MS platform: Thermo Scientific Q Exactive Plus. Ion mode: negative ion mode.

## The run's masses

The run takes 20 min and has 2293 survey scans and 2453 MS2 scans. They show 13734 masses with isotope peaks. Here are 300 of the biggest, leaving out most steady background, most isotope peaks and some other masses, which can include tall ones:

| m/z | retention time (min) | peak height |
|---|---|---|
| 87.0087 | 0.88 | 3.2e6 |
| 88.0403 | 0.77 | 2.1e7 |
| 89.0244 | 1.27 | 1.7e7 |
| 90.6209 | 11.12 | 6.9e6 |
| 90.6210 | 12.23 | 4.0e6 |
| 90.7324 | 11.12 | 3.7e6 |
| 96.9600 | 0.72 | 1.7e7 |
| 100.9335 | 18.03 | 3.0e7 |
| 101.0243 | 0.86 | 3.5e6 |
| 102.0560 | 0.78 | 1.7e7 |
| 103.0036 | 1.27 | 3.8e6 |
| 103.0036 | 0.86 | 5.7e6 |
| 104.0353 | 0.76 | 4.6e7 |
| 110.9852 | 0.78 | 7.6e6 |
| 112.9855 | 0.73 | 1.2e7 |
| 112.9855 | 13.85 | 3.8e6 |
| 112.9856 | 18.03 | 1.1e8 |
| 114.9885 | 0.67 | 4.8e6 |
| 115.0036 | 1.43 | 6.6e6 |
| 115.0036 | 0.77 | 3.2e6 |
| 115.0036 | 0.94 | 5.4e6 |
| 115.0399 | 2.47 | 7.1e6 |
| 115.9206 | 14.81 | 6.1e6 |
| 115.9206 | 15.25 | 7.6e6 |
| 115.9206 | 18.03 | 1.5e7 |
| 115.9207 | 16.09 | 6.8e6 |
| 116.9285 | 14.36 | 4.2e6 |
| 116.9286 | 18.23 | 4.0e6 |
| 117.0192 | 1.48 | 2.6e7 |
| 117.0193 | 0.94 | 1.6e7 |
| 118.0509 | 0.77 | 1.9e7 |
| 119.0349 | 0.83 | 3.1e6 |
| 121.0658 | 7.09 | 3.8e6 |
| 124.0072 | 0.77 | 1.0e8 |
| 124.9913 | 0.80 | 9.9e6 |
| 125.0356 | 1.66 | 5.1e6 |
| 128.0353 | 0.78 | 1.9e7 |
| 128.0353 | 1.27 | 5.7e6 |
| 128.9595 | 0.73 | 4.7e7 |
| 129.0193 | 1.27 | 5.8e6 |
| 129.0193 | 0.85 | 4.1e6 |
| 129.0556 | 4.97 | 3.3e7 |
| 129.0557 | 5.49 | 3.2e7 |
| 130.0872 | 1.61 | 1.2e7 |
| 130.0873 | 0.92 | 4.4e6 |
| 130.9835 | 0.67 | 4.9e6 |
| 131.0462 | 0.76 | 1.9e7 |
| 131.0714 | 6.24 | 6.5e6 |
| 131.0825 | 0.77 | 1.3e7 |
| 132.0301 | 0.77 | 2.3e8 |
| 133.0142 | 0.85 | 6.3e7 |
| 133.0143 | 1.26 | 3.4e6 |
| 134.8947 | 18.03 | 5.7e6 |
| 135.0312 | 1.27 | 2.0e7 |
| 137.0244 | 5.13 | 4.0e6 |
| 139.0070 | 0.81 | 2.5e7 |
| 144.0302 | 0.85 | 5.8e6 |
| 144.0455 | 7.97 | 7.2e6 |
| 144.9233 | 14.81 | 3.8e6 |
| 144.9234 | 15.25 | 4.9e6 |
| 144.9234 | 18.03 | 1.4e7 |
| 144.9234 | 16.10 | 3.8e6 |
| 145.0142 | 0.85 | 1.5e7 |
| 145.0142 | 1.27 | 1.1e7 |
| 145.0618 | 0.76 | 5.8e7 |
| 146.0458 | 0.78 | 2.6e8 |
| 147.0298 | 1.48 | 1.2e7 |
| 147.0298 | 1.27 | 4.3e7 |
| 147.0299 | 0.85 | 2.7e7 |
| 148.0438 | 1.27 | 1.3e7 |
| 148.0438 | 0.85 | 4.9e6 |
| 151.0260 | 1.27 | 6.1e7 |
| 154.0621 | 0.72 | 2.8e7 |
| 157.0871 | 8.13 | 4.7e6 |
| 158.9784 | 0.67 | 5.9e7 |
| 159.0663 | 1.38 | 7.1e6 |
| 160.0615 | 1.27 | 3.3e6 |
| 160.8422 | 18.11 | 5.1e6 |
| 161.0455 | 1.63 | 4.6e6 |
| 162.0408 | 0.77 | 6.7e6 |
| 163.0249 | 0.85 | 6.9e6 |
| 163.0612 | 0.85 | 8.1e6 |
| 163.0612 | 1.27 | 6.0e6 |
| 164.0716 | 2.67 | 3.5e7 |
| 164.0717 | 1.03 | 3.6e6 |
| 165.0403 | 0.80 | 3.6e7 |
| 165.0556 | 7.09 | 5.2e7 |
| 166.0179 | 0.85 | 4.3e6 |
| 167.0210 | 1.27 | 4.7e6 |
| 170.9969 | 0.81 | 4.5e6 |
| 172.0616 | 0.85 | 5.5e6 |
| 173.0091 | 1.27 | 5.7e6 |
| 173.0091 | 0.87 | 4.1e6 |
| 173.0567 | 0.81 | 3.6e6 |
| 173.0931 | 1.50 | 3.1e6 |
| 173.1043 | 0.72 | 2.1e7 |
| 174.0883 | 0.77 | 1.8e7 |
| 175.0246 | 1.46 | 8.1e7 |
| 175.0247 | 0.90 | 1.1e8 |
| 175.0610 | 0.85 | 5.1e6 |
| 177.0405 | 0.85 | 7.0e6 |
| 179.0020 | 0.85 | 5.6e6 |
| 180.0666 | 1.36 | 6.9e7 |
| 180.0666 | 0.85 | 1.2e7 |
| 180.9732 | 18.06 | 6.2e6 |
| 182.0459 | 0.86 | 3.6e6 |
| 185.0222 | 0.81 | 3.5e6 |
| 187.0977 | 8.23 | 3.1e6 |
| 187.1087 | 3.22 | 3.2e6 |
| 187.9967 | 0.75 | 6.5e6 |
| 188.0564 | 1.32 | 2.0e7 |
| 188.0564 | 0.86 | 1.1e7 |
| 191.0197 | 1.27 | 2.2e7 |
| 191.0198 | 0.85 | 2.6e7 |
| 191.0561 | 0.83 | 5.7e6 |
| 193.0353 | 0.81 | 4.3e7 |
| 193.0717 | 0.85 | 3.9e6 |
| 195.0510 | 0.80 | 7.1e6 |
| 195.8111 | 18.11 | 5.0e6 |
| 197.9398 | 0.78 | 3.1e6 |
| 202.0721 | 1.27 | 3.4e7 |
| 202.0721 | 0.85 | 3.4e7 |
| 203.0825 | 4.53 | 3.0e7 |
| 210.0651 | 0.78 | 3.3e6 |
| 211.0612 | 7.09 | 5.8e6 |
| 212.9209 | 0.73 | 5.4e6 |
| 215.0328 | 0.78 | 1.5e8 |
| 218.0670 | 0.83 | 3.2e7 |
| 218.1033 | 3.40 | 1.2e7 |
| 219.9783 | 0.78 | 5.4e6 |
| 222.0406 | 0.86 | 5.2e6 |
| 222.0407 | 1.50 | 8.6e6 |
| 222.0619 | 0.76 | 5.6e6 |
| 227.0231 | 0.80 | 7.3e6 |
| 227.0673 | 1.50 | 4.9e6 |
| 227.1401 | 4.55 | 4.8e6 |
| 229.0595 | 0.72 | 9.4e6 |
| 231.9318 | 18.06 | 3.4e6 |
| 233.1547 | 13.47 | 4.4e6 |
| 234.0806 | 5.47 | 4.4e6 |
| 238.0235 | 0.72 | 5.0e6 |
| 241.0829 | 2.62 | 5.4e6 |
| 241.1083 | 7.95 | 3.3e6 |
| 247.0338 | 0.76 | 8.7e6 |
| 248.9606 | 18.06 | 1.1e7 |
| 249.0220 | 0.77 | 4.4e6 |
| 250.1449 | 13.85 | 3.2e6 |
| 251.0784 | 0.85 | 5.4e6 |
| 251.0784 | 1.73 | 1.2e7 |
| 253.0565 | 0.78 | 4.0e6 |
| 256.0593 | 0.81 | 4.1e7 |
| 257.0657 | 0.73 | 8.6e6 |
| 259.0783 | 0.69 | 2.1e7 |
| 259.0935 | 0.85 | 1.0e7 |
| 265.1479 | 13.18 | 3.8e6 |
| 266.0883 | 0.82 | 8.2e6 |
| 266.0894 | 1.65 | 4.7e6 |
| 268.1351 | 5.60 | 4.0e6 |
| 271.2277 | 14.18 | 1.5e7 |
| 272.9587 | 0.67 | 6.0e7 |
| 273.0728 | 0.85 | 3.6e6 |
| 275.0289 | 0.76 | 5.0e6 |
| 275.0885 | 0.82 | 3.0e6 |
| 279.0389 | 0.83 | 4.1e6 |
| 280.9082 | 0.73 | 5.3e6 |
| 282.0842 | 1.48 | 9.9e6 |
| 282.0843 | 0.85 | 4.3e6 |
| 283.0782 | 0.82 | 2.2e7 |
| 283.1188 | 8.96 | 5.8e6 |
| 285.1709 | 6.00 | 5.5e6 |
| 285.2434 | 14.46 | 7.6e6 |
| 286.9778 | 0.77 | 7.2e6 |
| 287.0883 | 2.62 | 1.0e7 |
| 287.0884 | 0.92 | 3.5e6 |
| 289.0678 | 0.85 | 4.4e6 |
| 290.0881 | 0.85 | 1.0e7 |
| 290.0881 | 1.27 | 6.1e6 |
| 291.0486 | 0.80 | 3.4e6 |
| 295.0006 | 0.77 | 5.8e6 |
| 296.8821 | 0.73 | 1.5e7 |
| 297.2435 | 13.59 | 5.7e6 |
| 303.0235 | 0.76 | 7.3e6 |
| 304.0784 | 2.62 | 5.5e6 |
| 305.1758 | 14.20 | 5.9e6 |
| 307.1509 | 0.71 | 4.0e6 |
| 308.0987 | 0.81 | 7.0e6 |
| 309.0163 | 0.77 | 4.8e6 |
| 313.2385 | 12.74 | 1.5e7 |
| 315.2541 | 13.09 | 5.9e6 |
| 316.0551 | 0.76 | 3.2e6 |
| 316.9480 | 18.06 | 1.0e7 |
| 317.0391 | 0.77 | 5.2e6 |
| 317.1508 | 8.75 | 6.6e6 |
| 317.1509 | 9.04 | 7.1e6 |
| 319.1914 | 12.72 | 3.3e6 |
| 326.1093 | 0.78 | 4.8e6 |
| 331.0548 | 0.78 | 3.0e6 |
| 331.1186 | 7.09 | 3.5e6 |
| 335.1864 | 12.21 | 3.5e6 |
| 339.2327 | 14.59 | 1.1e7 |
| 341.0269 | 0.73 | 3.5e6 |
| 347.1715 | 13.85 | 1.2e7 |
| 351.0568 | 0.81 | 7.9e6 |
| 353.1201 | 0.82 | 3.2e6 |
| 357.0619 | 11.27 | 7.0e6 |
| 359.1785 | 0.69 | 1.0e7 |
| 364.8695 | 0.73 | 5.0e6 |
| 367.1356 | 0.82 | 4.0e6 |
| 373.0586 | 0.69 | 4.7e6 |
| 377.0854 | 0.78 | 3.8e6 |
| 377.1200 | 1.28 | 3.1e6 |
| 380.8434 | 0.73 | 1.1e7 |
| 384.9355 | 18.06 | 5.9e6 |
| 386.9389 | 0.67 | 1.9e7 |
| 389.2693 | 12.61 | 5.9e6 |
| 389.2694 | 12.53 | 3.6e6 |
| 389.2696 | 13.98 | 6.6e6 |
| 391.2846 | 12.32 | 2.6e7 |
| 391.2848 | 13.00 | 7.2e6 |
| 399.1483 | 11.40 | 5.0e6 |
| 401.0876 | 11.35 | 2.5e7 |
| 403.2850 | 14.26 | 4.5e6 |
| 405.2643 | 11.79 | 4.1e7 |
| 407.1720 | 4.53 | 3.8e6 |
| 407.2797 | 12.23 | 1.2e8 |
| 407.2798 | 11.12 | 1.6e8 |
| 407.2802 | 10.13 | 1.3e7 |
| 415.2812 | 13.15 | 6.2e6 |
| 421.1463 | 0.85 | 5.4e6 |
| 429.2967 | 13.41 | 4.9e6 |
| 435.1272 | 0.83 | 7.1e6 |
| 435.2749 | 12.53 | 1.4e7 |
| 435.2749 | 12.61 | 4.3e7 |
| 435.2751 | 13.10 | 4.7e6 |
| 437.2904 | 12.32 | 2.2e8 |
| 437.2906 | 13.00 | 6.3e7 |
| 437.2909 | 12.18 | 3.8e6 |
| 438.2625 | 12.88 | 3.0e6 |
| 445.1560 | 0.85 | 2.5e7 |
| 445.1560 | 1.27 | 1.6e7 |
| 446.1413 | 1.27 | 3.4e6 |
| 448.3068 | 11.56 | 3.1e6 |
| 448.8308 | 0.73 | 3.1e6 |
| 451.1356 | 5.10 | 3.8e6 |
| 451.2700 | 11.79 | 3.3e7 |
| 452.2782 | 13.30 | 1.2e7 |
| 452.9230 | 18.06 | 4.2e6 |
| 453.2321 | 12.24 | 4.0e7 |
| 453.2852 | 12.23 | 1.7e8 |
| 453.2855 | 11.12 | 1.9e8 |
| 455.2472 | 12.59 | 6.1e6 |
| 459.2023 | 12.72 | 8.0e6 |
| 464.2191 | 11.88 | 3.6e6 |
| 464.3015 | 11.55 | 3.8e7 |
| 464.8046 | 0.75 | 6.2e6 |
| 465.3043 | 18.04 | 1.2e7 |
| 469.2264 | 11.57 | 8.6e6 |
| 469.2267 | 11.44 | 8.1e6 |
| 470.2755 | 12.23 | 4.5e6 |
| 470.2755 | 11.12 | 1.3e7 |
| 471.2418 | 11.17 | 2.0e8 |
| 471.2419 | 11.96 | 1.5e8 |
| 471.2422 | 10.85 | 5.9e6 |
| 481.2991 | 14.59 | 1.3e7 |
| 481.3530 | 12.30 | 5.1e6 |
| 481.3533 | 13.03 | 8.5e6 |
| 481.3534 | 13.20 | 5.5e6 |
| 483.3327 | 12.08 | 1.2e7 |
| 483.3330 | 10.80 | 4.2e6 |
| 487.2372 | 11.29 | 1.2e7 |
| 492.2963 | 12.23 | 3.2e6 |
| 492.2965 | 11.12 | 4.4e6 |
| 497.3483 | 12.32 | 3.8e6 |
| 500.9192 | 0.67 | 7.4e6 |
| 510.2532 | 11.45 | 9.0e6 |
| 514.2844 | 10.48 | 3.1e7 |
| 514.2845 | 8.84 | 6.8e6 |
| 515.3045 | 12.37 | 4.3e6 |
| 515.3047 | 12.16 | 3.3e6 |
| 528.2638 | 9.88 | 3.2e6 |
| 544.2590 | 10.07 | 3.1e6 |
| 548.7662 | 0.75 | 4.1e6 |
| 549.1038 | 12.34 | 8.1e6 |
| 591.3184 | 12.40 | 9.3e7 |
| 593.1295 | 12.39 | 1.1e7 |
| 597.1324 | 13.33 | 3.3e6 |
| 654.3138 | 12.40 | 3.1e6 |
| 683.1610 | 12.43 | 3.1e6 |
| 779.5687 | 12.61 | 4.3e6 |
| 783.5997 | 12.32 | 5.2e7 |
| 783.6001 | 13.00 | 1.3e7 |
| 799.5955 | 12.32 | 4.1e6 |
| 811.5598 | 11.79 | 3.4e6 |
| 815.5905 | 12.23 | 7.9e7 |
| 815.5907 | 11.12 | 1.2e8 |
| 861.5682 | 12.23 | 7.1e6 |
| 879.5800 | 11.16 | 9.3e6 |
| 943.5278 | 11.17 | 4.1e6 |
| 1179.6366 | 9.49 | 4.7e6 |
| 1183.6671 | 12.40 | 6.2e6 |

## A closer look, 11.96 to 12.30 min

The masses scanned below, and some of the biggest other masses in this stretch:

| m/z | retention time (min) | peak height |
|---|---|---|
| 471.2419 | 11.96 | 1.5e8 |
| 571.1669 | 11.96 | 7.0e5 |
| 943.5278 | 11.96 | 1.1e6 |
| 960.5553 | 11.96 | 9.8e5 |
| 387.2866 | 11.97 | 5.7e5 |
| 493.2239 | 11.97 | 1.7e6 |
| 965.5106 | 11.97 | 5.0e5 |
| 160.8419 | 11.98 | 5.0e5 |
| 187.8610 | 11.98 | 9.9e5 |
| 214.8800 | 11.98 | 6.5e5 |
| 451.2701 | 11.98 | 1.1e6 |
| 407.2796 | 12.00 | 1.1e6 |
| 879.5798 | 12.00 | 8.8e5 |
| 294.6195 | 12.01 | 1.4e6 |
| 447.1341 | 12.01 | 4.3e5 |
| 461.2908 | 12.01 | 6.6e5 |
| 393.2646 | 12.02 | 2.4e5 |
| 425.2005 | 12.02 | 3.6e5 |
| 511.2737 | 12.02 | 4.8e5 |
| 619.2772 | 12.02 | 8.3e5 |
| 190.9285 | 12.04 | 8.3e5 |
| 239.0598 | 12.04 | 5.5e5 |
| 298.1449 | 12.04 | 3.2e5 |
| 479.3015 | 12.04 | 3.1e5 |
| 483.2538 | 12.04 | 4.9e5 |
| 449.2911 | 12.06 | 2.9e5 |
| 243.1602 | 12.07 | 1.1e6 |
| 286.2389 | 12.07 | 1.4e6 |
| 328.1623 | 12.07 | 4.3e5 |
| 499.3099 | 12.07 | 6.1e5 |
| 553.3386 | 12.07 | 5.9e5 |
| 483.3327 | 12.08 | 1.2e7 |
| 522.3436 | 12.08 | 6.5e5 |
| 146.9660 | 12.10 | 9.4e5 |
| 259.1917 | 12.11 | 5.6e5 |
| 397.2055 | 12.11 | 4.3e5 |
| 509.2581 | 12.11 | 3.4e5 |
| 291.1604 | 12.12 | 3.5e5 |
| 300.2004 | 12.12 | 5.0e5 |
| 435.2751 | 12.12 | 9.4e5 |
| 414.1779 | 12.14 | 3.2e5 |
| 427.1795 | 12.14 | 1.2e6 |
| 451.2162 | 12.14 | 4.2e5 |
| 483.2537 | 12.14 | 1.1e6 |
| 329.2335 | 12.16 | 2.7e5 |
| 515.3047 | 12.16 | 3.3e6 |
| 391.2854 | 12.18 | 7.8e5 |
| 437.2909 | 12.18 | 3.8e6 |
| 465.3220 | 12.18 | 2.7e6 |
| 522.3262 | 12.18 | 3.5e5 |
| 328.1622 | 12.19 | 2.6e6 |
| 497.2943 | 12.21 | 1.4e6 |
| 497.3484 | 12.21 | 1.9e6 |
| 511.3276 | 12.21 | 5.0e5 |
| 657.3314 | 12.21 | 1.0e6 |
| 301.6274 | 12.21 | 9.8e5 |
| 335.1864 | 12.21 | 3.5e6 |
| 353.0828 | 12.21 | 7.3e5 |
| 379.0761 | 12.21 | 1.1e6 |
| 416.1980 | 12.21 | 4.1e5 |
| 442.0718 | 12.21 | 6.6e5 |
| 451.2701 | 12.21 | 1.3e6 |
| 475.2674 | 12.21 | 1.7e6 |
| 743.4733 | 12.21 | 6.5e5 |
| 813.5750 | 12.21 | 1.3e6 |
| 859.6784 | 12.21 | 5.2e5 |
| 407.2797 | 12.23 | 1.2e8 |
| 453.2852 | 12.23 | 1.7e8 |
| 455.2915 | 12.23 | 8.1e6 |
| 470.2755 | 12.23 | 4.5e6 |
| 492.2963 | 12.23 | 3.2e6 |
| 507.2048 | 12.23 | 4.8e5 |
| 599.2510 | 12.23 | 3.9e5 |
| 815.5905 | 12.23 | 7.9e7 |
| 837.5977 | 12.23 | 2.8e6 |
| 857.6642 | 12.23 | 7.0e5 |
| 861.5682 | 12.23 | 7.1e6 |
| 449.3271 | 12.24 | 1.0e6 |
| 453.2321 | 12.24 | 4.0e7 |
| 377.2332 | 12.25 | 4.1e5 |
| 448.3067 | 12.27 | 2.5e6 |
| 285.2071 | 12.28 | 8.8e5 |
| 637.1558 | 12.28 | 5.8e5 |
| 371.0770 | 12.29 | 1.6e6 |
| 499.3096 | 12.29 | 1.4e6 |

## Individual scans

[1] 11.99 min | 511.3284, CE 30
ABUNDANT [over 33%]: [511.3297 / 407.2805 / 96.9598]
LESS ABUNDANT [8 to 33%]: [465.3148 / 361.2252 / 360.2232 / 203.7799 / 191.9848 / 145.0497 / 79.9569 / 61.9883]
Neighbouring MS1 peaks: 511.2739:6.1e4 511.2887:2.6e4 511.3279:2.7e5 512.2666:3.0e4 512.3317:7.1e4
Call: Best ion formula, uncertain: C28H47O8-. A better scan would help confirm this.

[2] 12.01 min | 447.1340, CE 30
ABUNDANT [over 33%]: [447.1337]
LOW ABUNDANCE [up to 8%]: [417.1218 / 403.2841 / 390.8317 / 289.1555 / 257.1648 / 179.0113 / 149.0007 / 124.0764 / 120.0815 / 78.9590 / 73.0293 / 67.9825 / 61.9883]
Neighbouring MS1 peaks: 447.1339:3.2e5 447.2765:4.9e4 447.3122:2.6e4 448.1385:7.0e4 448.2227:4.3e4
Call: Neutral losses: CH2O to 417.1218. No formula scored well. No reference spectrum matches.

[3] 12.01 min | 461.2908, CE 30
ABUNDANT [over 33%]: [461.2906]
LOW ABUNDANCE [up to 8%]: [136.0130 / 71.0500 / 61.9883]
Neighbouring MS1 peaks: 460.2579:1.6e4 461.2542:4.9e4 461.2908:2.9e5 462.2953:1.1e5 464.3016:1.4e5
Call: Best ion formula, uncertain: C27H41O6-. A better scan would help confirm this.

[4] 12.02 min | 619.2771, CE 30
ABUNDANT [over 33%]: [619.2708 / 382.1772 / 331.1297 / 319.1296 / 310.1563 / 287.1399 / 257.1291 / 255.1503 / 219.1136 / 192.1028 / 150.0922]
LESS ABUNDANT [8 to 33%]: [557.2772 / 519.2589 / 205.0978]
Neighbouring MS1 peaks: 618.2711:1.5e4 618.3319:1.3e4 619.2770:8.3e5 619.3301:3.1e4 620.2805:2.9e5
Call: Candidate ion formulas, none certain: C33H39N4O8- 0.34. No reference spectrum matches.

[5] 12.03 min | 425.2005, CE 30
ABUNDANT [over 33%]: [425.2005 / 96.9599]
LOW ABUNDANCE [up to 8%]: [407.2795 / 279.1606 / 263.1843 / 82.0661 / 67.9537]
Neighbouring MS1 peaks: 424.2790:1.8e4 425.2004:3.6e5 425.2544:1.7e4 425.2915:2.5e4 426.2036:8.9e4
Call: C22H33O6S-; most likely C22H34O6S as [M-H]-. No structure assigned.
Peaks: 425.2005: C22H33O6S- precursor; 96.9599: HO4S-

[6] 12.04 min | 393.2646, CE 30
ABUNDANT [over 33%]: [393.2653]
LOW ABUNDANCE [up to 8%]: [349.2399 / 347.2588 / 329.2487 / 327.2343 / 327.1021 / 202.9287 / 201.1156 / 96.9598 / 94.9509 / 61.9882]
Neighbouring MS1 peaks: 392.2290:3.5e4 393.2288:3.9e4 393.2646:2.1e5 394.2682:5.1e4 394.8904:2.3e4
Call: Best ion formula, uncertain: C23H37O5-. A better scan would help confirm this.

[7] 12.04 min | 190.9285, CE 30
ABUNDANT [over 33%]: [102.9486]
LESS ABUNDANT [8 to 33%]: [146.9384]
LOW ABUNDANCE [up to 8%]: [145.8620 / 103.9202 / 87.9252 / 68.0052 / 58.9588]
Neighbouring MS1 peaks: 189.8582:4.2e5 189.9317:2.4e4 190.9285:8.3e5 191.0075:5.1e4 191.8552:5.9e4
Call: Likely inorganic or metal-containing ion.

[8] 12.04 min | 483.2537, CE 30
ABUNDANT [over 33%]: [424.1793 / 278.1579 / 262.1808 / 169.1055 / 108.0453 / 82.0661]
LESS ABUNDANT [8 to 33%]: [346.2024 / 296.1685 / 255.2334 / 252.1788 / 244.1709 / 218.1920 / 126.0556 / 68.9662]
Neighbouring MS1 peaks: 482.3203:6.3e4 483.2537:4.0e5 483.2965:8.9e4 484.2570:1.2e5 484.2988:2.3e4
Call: Neutral losses: C3H9N to 424.1793. Candidate ion formulas, none certain: C24H39N2O6S- 0.36. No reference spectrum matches.

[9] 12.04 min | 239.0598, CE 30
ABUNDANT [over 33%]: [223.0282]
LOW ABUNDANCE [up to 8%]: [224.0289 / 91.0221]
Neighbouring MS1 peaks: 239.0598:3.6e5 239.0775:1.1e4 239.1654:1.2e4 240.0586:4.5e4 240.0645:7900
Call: Candidate ion formulas, none certain: C8H15O6S- 0.77. The first would be C8H16O6S as [M-H]-. Under C8H15O6S-: assigned product ions: 223.0282 C7H11O6S-, 91.0221 C3H7OS-. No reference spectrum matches.

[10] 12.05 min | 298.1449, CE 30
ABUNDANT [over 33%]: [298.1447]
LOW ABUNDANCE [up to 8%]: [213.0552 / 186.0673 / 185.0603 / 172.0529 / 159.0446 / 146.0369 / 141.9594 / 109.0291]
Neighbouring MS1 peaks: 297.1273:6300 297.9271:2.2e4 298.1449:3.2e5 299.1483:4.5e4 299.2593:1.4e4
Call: [M-H]- of C18H21NO3; best candidate, uncertain: O=C(C=CC=CC=Cc1ccc(O)c(O)c1)N1CCCCC1.
Chance of each structure for C18H21NO3 [M-H]-: O=C(C=CC=CC=Cc1ccc(O)c(O)c1)N1CCCCC1 53%; other 47%
Peaks: 298.1447: C18H20NO3- precursor; 213.0552: C13H9O3- (C5H11N lost); 185.0603: C12H9O2- (C6H11NO lost); 172.0529: C11H8O2-•; 159.0446: C10H7O2- (C8H13NO lost); 146.0369: C9H6O2-•; 109.0291: C6H5O2- (C12H15NO lost)

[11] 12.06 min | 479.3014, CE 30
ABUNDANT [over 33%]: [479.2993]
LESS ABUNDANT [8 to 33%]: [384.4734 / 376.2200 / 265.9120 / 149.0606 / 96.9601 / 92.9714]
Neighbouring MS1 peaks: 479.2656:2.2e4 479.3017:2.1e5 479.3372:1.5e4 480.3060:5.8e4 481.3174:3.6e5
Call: Best ion formula, uncertain: C27H43O7-.

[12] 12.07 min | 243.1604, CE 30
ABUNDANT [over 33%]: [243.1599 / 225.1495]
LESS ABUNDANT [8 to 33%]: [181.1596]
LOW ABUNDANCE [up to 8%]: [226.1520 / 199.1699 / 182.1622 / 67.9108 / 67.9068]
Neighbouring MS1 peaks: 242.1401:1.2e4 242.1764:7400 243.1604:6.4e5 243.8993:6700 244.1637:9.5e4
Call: Likely Brassylic acid, O=C(O)CCCCCCCCCCCC(=O)O or a close isomer (C13H24O4, [M-H]-).
Peaks: 243.1599: C13H23O4- precursor; 225.1495: C13H21O3- (H2O lost); 181.1596: C12H21O- (CH2O3 lost)

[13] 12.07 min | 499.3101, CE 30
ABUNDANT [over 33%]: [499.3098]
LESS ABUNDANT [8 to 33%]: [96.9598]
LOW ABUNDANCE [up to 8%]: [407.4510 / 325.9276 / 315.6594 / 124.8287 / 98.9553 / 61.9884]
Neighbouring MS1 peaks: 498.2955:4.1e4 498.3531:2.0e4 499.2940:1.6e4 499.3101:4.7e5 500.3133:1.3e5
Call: The ion is C27H47O6S-. A better scan would help confirm this.
Peaks: 499.3098: C27H47O6S- precursor; 96.9598: HO4S-

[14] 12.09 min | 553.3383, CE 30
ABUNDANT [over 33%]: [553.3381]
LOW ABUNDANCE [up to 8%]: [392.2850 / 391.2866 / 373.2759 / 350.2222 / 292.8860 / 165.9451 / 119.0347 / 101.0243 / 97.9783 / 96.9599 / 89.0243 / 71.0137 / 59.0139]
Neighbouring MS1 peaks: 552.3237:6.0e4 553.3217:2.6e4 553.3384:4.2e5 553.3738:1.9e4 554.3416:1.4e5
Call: C30H49O9-; most likely C30H50O9 as [M-H]-. No structure assigned.
Chance of each structure for C30H50O9 [M-H]-: CC(CCC(=O)O)C1CCC2C3CC(OC4OC(CO)C(O)C(O)C4O)C4CC(O)CCC4(C)C3CCC12C 13%; CC(CCC(=O)O)C1CCC2C3CCC4CC(OC5OC(CO)C(O)C(O)C5O)CCC4(C)C3CC(O)C12C 11%; chenodeoxycholic acid-3-O-glucoside, CC(CCC(=O)O)C1CCC2C3C(O)CC4CC(OC5OC(CO)C(O)C(O)C5O)CCC4(C)C3CCC12C 5%; other 71%
Peaks: 553.3381: C30H49O9- precursor; 119.0347: C4H7O4-; 101.0243: C4H5O3-; 89.0243: C3H5O3-; 71.0137: C3H3O2-; 59.0139: C2H3O2-

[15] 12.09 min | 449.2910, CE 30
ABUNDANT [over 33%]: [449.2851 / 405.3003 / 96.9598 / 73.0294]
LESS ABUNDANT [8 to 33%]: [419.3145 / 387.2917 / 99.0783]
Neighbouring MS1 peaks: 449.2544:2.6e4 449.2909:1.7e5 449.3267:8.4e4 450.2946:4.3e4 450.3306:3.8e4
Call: Neutral losses: CO2 to 405.3003. No formula scored well. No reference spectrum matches.

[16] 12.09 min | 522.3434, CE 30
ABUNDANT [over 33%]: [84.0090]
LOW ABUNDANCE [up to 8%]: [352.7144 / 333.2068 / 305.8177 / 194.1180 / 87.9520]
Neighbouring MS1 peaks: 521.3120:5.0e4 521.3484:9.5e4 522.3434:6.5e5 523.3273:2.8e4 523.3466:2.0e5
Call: Level 4: C29H49NO7 | [M-H]-.
Peaks: 84.0090: C3H2NO2-

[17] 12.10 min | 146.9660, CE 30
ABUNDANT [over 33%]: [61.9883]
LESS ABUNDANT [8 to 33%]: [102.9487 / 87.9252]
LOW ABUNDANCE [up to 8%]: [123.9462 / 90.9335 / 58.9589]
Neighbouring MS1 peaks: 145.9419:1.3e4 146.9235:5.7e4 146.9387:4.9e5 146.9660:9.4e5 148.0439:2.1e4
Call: Likely inorganic or metal-containing ion. A better scan would help confirm this.

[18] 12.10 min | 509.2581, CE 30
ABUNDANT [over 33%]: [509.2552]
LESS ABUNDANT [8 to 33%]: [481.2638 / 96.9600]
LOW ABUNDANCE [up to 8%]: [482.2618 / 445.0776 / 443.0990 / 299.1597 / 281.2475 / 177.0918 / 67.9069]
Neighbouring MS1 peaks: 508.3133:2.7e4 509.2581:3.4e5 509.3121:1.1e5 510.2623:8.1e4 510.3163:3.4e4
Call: Best ion formula, uncertain: C27H41O7S-.
Peaks: 509.2552: C27H41O7S- precursor; 481.2638: C26H41O6S- (CO lost); 281.2475: C18H33O2-; 177.0918: C11H13O2-; 96.9600: HO4S-

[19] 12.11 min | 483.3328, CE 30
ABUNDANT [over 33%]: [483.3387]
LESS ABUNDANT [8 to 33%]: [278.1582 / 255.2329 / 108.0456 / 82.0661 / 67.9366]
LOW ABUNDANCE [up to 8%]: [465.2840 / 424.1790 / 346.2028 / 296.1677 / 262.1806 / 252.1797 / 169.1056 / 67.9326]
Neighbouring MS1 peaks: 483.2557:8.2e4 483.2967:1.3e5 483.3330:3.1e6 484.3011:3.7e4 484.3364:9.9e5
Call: No formula scored well. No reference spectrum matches.

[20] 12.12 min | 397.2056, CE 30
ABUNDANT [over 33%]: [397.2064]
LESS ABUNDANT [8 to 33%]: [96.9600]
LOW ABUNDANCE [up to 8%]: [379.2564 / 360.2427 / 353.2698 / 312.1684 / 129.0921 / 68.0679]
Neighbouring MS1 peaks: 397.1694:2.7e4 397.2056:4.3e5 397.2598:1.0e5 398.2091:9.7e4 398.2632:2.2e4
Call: Candidate ion formulas, none certain: C21H33O5S- 0.76. The first would be C21H34O5S as [M-H]-. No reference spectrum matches.

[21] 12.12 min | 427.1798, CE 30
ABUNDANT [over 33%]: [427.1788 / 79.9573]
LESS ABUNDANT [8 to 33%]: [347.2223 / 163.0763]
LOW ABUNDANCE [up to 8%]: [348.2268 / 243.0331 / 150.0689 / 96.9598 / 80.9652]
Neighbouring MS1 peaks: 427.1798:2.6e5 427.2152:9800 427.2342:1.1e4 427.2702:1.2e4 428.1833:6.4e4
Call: C21H31O7S-; most likely C21H32O7S as [M-H]-. No structure assigned.
Chance of each structure for C21H32O7S [M-H]-: Cc1c(C)c2c(c(C)c1OS(=O)(=O)O)CCC(C)(CCCC(C)CCC(=O)O)O2 (in silico) 19%; other 81%
Peaks: 427.1788: C21H31O7S- precursor; 347.2223: C21H31O4- (SO3 lost); 243.0331: C10H11O5S- (C11H20O2 lost); 163.0763: C10H11O2-; 96.9598: HO4S-; 80.9652: HO3S-

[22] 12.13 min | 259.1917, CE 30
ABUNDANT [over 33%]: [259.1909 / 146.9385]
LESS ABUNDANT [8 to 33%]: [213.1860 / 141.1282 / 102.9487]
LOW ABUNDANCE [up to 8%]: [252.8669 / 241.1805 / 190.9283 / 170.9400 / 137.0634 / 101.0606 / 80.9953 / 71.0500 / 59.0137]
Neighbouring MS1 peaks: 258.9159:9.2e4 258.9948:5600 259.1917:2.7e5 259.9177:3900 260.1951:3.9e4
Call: The ion is C14H27O4-.

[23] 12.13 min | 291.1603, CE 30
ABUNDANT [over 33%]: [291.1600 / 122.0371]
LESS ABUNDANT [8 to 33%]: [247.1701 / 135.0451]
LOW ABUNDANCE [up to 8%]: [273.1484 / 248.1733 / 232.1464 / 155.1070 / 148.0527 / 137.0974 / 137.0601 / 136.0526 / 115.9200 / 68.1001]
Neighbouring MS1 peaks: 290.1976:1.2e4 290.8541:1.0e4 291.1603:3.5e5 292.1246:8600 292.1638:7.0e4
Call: C17H23O4-; most likely C17H24O4 as [M-H]-. No structure assigned.
Chance of each structure for C17H24O4 [M-H]-: Cc1cc(O)cc2c1OC(C)(CCCC(C)C(=O)O)CC2 49%; CCC(CC1(C)CCc2cc(O)c(C)c(C)c2O1)C(=O)O 4%; other 47%
Peaks: 291.1600: C17H23O4- precursor; 273.1484: C17H21O3- (H2O lost); 247.1701: C16H23O2- (CO2 lost); 137.0601: C8H9O2- (C9H14O2 lost); 135.0451: C8H7O2- (C9H16O2 lost); 122.0371: C7H6O2-•

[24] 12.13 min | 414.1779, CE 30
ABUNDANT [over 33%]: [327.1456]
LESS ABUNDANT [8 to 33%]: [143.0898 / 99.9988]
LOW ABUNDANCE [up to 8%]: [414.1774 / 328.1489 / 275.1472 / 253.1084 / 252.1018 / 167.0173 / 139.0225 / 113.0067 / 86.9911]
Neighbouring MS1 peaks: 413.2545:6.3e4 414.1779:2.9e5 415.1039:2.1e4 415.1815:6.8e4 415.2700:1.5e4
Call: Candidate ion formulas, none certain: C20H32NO4S2- 0.35. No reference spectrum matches.

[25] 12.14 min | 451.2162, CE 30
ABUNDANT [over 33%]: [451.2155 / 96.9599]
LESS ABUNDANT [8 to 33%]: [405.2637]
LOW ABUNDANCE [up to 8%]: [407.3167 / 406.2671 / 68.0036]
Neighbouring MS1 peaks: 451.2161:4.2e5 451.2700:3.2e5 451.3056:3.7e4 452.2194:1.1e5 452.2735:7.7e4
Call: Best ion formula, uncertain: C24H35O6S-.
Peaks: 451.2155: C24H35O6S- precursor; 96.9599: HO4S-

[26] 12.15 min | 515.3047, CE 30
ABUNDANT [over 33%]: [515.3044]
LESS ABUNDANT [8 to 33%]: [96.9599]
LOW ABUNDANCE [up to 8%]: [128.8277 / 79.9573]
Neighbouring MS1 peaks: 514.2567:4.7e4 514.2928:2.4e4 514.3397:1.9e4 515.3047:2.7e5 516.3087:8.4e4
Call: C27H47O7S-; most likely C27H48O7S as [M-H]-. No structure assigned. A better scan would help confirm this.
Chance of each structure for C27H48O7S [M-H]-: CC(CO)CCCC(C)C1CCC2C3C(O)CC4C(O)C(OS(=O)(=O)O)CCC4(C)C3CCC12C 12%; CC(CCCC(C)C1CCC2C3C(O)CC4C(O)C(O)CCC4(C)C3CCC12C)COS(=O)(=O)O 9%; CC(C)C(CCC(C)C1CC(O)C2C3CC(O)C4CC(O)CCC4(C)C3CCC12C)OS(=O)(=O)O 5%; CC(CCCC(C)C1CCC2C1(C)CCC1C3(C)CCC(O)CC3CC(O)C12O)COS(=O)(=O)O 4%; other 70%
Peaks: 515.3044: C27H47O7S- precursor; 96.9599: HO4S-

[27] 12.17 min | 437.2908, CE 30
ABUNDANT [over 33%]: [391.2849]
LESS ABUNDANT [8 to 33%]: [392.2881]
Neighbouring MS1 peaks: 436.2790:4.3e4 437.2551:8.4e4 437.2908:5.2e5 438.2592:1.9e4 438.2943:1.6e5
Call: The ion is C25H41O6-.
Peaks: 391.2849: C24H39O4- (CH2O2 lost)

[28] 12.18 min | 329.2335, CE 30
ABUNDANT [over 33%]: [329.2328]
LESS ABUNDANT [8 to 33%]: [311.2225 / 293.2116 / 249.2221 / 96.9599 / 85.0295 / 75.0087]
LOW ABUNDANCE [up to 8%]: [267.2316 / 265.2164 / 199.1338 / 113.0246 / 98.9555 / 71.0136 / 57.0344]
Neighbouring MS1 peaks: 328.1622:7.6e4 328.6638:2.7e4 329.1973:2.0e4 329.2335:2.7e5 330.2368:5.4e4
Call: The ion is C18H33O5-.
Peaks: 329.2328: C18H33O5- precursor; 311.2225: C18H31O4- (H2O lost); 293.2116: C18H29O3- (2 H2O lost); 267.2316: C17H31O2- (CH2O3 lost); 265.2164: C17H29O2- (CH2O2 + H2O lost); 249.2221: C17H29O- (CH4O4 lost); 199.1338: C11H19O3- (C7H14O2 lost); 113.0246: C5H5O3-; 85.0295: C4H5O2-; 75.0087: C2H3O3-; 71.0136: C3H3O2-; 57.0344: C3H5O-

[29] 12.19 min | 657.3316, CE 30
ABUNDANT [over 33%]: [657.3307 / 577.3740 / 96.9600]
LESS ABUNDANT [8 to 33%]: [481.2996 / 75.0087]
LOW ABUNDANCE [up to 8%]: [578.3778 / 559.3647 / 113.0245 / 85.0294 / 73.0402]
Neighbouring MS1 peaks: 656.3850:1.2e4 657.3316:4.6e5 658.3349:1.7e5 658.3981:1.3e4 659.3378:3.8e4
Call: C33H53O11S-; most likely C33H54O11S as [M-H]-. No structure assigned.
Chance of each structure for C33H54O11S [M-H]-: CC(C)CCCC(C)C1CCC2C3CC(OS(=O)(=O)O)C4CC(OC5OC(C(=O)O)C(O)C(O)C5O)CCC4(C)C3=CCC12C (in silico) 13%; CC(C)C(CCC(C)C1CCC2C3CC=C4CC(OS(=O)(=O)O)CCC4(C)C3CCC12C)OC1OC(C(=O)O)C(O)C(O)C1O 11%; other 76%
Peaks: 657.3307: C33H53O11S- precursor; 577.3740: C33H53O8- (SO3 lost); 559.3647: C33H51O7- (H2O4S lost); 481.2996: C27H45O5S- (C6H8O6 lost); 113.0245: C5H5O3-; 96.9600: HO4S-; 85.0294: C4H5O2-; 75.0087: C2H3O3-

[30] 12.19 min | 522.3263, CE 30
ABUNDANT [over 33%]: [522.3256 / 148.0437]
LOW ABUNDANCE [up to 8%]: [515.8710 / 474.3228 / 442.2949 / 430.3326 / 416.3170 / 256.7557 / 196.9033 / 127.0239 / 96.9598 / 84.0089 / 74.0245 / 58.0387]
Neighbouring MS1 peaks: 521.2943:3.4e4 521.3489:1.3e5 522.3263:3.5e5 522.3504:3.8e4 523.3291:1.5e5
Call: Likely Met-CDCA, CSCCC(NC(=O)CCC(C)C1CCC2C3C(O)CC4CC(O)CCC4(C)C3CCC12C)C(=O)O or a close isomer (C29H49NO5S, [M-H]-).
Peaks: 522.3256: C29H48NO5S- precursor; 474.3228: C28H44NO5- (CH4S lost); 442.2949: C27H40NO4-; 430.3326: C27H44NO3- (C2H4O2S lost); 416.3170: C26H42NO3- (C3H6O2S lost); 148.0437: C5H10NO2S-; 96.9598: HO4S-; 84.0089: C3H2NO2-; 74.0245: C2H4NO2-

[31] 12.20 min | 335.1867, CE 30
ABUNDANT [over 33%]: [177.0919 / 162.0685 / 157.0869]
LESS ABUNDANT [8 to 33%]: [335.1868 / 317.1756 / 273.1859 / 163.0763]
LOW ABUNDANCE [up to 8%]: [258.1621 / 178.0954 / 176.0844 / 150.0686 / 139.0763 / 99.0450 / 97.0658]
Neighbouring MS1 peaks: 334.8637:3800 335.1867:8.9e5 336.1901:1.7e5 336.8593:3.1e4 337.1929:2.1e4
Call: The ion is C19H27O5-.
Peaks: 335.1868: C19H27O5- precursor; 317.1756: C19H25O4- (H2O lost); 273.1859: C18H25O2- (CH2O3 lost); 177.0919: C11H13O2- (C8H14O3 lost); 163.0763: C10H11O2- (C9H16O3 lost); 162.0685: C10H10O2-•; 157.0869: C8H13O3- (C11H14O2 lost); 139.0763: C8H11O2- (C11H16O3 lost); 97.0658: C6H9O-

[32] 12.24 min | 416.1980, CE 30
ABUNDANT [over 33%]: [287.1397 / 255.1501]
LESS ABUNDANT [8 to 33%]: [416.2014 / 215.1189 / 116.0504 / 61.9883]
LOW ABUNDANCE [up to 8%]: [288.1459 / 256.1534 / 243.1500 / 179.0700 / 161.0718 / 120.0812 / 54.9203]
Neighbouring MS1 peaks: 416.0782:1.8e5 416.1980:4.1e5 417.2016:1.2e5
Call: The ion is C25H26N3O3-.
Peaks: 416.2014: C25H26N3O3- precursor; 287.1397: C16H19N2O3- (C9H7N lost); 255.1501: C16H19N2O- (C9H7NO2 lost); 243.1500: C15H19N2O- (C10H7NO2 lost); 215.1189: C13H15N2O-; 116.0504: C8H6N-

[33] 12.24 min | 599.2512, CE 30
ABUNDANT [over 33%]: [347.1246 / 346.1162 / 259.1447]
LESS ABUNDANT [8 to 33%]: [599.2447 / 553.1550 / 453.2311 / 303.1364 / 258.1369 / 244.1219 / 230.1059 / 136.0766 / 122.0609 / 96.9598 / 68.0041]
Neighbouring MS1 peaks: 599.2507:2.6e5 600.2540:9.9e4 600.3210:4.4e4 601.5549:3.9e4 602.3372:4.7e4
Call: Candidate ion formulas, none certain: C31H37F2N4O4S- 0.26; C33H35N4O7- 0.11. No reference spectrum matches.

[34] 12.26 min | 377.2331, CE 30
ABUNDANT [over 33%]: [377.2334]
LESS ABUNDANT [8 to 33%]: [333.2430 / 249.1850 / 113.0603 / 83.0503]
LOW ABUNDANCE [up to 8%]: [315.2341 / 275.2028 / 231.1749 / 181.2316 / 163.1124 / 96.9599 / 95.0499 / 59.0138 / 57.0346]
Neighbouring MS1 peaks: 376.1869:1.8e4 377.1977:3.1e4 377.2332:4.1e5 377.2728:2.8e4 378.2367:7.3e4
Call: C22H33O5-; most likely C22H34O5 as [M-H]-. No structure assigned.
Peaks: 377.2334: C22H33O5- precursor; 333.2430: C21H33O3- (CO2 lost); 249.1850: C16H25O2- (C6H8O3 lost); 231.1749: C16H23O- (C6H10O4 lost); 163.1124: C11H15O-; 113.0603: C6H9O2-; 95.0499: C6H7O-; 83.0503: C5H7O-; 59.0138: C2H3O2-; 57.0346: C3H5O-

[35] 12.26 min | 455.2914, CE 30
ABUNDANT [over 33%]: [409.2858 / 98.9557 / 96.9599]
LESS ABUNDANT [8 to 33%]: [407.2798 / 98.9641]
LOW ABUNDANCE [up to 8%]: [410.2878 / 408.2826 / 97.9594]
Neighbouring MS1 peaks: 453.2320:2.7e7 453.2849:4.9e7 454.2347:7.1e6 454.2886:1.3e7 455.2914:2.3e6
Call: Best ion formula, uncertain: C25H41O7-. What was isolated is the M+2 isotope of that ion.

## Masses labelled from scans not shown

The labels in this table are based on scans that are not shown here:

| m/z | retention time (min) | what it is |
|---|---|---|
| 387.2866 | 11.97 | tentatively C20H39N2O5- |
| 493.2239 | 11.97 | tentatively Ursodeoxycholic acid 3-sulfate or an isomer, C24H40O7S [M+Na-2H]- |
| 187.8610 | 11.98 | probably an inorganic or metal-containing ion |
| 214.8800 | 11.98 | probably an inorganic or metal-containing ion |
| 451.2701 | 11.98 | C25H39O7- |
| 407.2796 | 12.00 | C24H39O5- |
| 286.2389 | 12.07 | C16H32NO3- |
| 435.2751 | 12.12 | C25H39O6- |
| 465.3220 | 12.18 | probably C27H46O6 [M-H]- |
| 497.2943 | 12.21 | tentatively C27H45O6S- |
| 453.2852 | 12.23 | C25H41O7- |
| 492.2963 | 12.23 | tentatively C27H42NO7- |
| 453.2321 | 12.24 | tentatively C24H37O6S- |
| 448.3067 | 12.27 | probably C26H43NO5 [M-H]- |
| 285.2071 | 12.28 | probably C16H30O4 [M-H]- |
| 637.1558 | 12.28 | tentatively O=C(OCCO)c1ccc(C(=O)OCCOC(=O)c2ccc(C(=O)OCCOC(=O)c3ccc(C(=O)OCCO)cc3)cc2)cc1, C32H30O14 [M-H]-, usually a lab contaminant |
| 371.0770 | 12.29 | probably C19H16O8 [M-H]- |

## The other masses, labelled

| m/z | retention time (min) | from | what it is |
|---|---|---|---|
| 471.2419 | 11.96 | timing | probably [M-H]- of the molecule that gives 493.2239 (tentatively Ursodeoxycholic acid 3-sulfate or an isomer) |
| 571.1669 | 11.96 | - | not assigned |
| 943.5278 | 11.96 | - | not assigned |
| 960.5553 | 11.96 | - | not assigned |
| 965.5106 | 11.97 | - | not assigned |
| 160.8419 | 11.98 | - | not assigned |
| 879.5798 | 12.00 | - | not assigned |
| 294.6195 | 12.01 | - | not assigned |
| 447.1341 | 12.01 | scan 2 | not assigned |
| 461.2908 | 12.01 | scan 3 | tentatively C27H41O6- |
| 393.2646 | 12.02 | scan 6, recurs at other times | tentatively C23H37O5- (perhaps background, or a peak's tail) |
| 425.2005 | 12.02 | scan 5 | probably C22H34O6S [M-H]- |
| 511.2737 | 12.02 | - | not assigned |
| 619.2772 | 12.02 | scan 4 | not assigned |
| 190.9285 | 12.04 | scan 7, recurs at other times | probably an inorganic or metal-containing ion (perhaps background, or a peak's tail) |
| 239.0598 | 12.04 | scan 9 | not assigned |
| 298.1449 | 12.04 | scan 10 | tentatively O=C(C=CC=CC=Cc1ccc(O)c(O)c1)N1CCCCC1, C18H21NO3 [M-H]- |
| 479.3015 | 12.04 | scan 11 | tentatively C27H43O7- |
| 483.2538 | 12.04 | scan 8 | not assigned |
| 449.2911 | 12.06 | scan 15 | not assigned |
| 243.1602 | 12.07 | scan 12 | likely Brassylic acid or an isomer, C13H24O4 [M-H]-, usually a lab contaminant |
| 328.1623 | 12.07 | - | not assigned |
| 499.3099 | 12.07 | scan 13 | probably C27H47O6S- |
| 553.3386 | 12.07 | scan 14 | probably C30H50O9 [M-H]- |
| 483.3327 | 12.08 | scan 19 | not assigned |
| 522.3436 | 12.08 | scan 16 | probably C29H49NO7 [M-H]- |
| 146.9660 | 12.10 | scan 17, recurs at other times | probably an inorganic or metal-containing ion (perhaps background, or a peak's tail) |
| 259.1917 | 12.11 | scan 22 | probably C14H27O4- |
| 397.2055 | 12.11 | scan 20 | not assigned |
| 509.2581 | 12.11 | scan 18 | tentatively C27H41O7S- |
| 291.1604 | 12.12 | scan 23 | probably C17H24O4 [M-H]- |
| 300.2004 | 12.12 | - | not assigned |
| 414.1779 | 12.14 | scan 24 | not assigned |
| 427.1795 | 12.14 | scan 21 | probably C21H32O7S [M-H]- |
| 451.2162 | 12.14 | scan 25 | tentatively C24H35O6S- |
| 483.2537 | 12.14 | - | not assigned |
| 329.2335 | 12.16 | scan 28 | C18H33O5- |
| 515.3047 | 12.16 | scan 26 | probably C27H48O7S [M-H]- |
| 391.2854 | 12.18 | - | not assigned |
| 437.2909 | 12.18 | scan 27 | C25H41O6- |
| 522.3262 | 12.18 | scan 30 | likely Met-CDCA or an isomer, C29H49NO5S [M-H]- |
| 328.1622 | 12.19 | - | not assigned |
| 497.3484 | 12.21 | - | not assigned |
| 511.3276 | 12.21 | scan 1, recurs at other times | tentatively C28H47O8- (perhaps background, or a peak's tail) |
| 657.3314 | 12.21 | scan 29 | probably C33H54O11S [M-H]- |
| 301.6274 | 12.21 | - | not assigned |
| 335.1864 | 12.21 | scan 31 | C19H27O5- |
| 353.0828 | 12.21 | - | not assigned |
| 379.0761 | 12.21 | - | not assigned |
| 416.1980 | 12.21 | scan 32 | C25H26N3O3- |
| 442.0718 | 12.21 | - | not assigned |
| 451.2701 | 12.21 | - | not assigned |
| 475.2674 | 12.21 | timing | probably [M-H+HCOONa]- of the molecule that gives 453.2852 (C24H40O5) |
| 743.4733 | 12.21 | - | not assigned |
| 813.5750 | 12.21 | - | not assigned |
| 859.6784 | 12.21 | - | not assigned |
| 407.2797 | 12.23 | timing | probably [M-H]- of the molecule that gives 453.2852 (C24H40O5) |
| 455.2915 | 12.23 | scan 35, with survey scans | probably an isotope peak of 453.2852 |
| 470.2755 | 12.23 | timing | probably [M+NO3]- of the molecule that gives 453.2852 (C24H40O5) |
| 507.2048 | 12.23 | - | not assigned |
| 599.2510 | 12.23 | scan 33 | not assigned |
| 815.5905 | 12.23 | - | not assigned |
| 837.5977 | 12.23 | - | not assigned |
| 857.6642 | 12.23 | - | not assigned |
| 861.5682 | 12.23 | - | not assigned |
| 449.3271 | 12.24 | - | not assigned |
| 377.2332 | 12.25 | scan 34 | probably C22H34O5 [M-H]- |
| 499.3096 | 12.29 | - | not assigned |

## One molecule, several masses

- At 11.97 min, 2 masses probably come from one molecule, tentatively Ursodeoxycholic acid 3-sulfate or an isomer (C24H40O7S): 493.2239 [M+Na-2H]- and 471.2419 [M-H]-.
- At 12.23 min, 4 masses probably come from one molecule, C24H40O5: 453.2852 [M+HCOO]-, 407.2797 [M-H]-, 470.2755 [M+NO3]- and 475.2674 [M-H+HCOONa]-.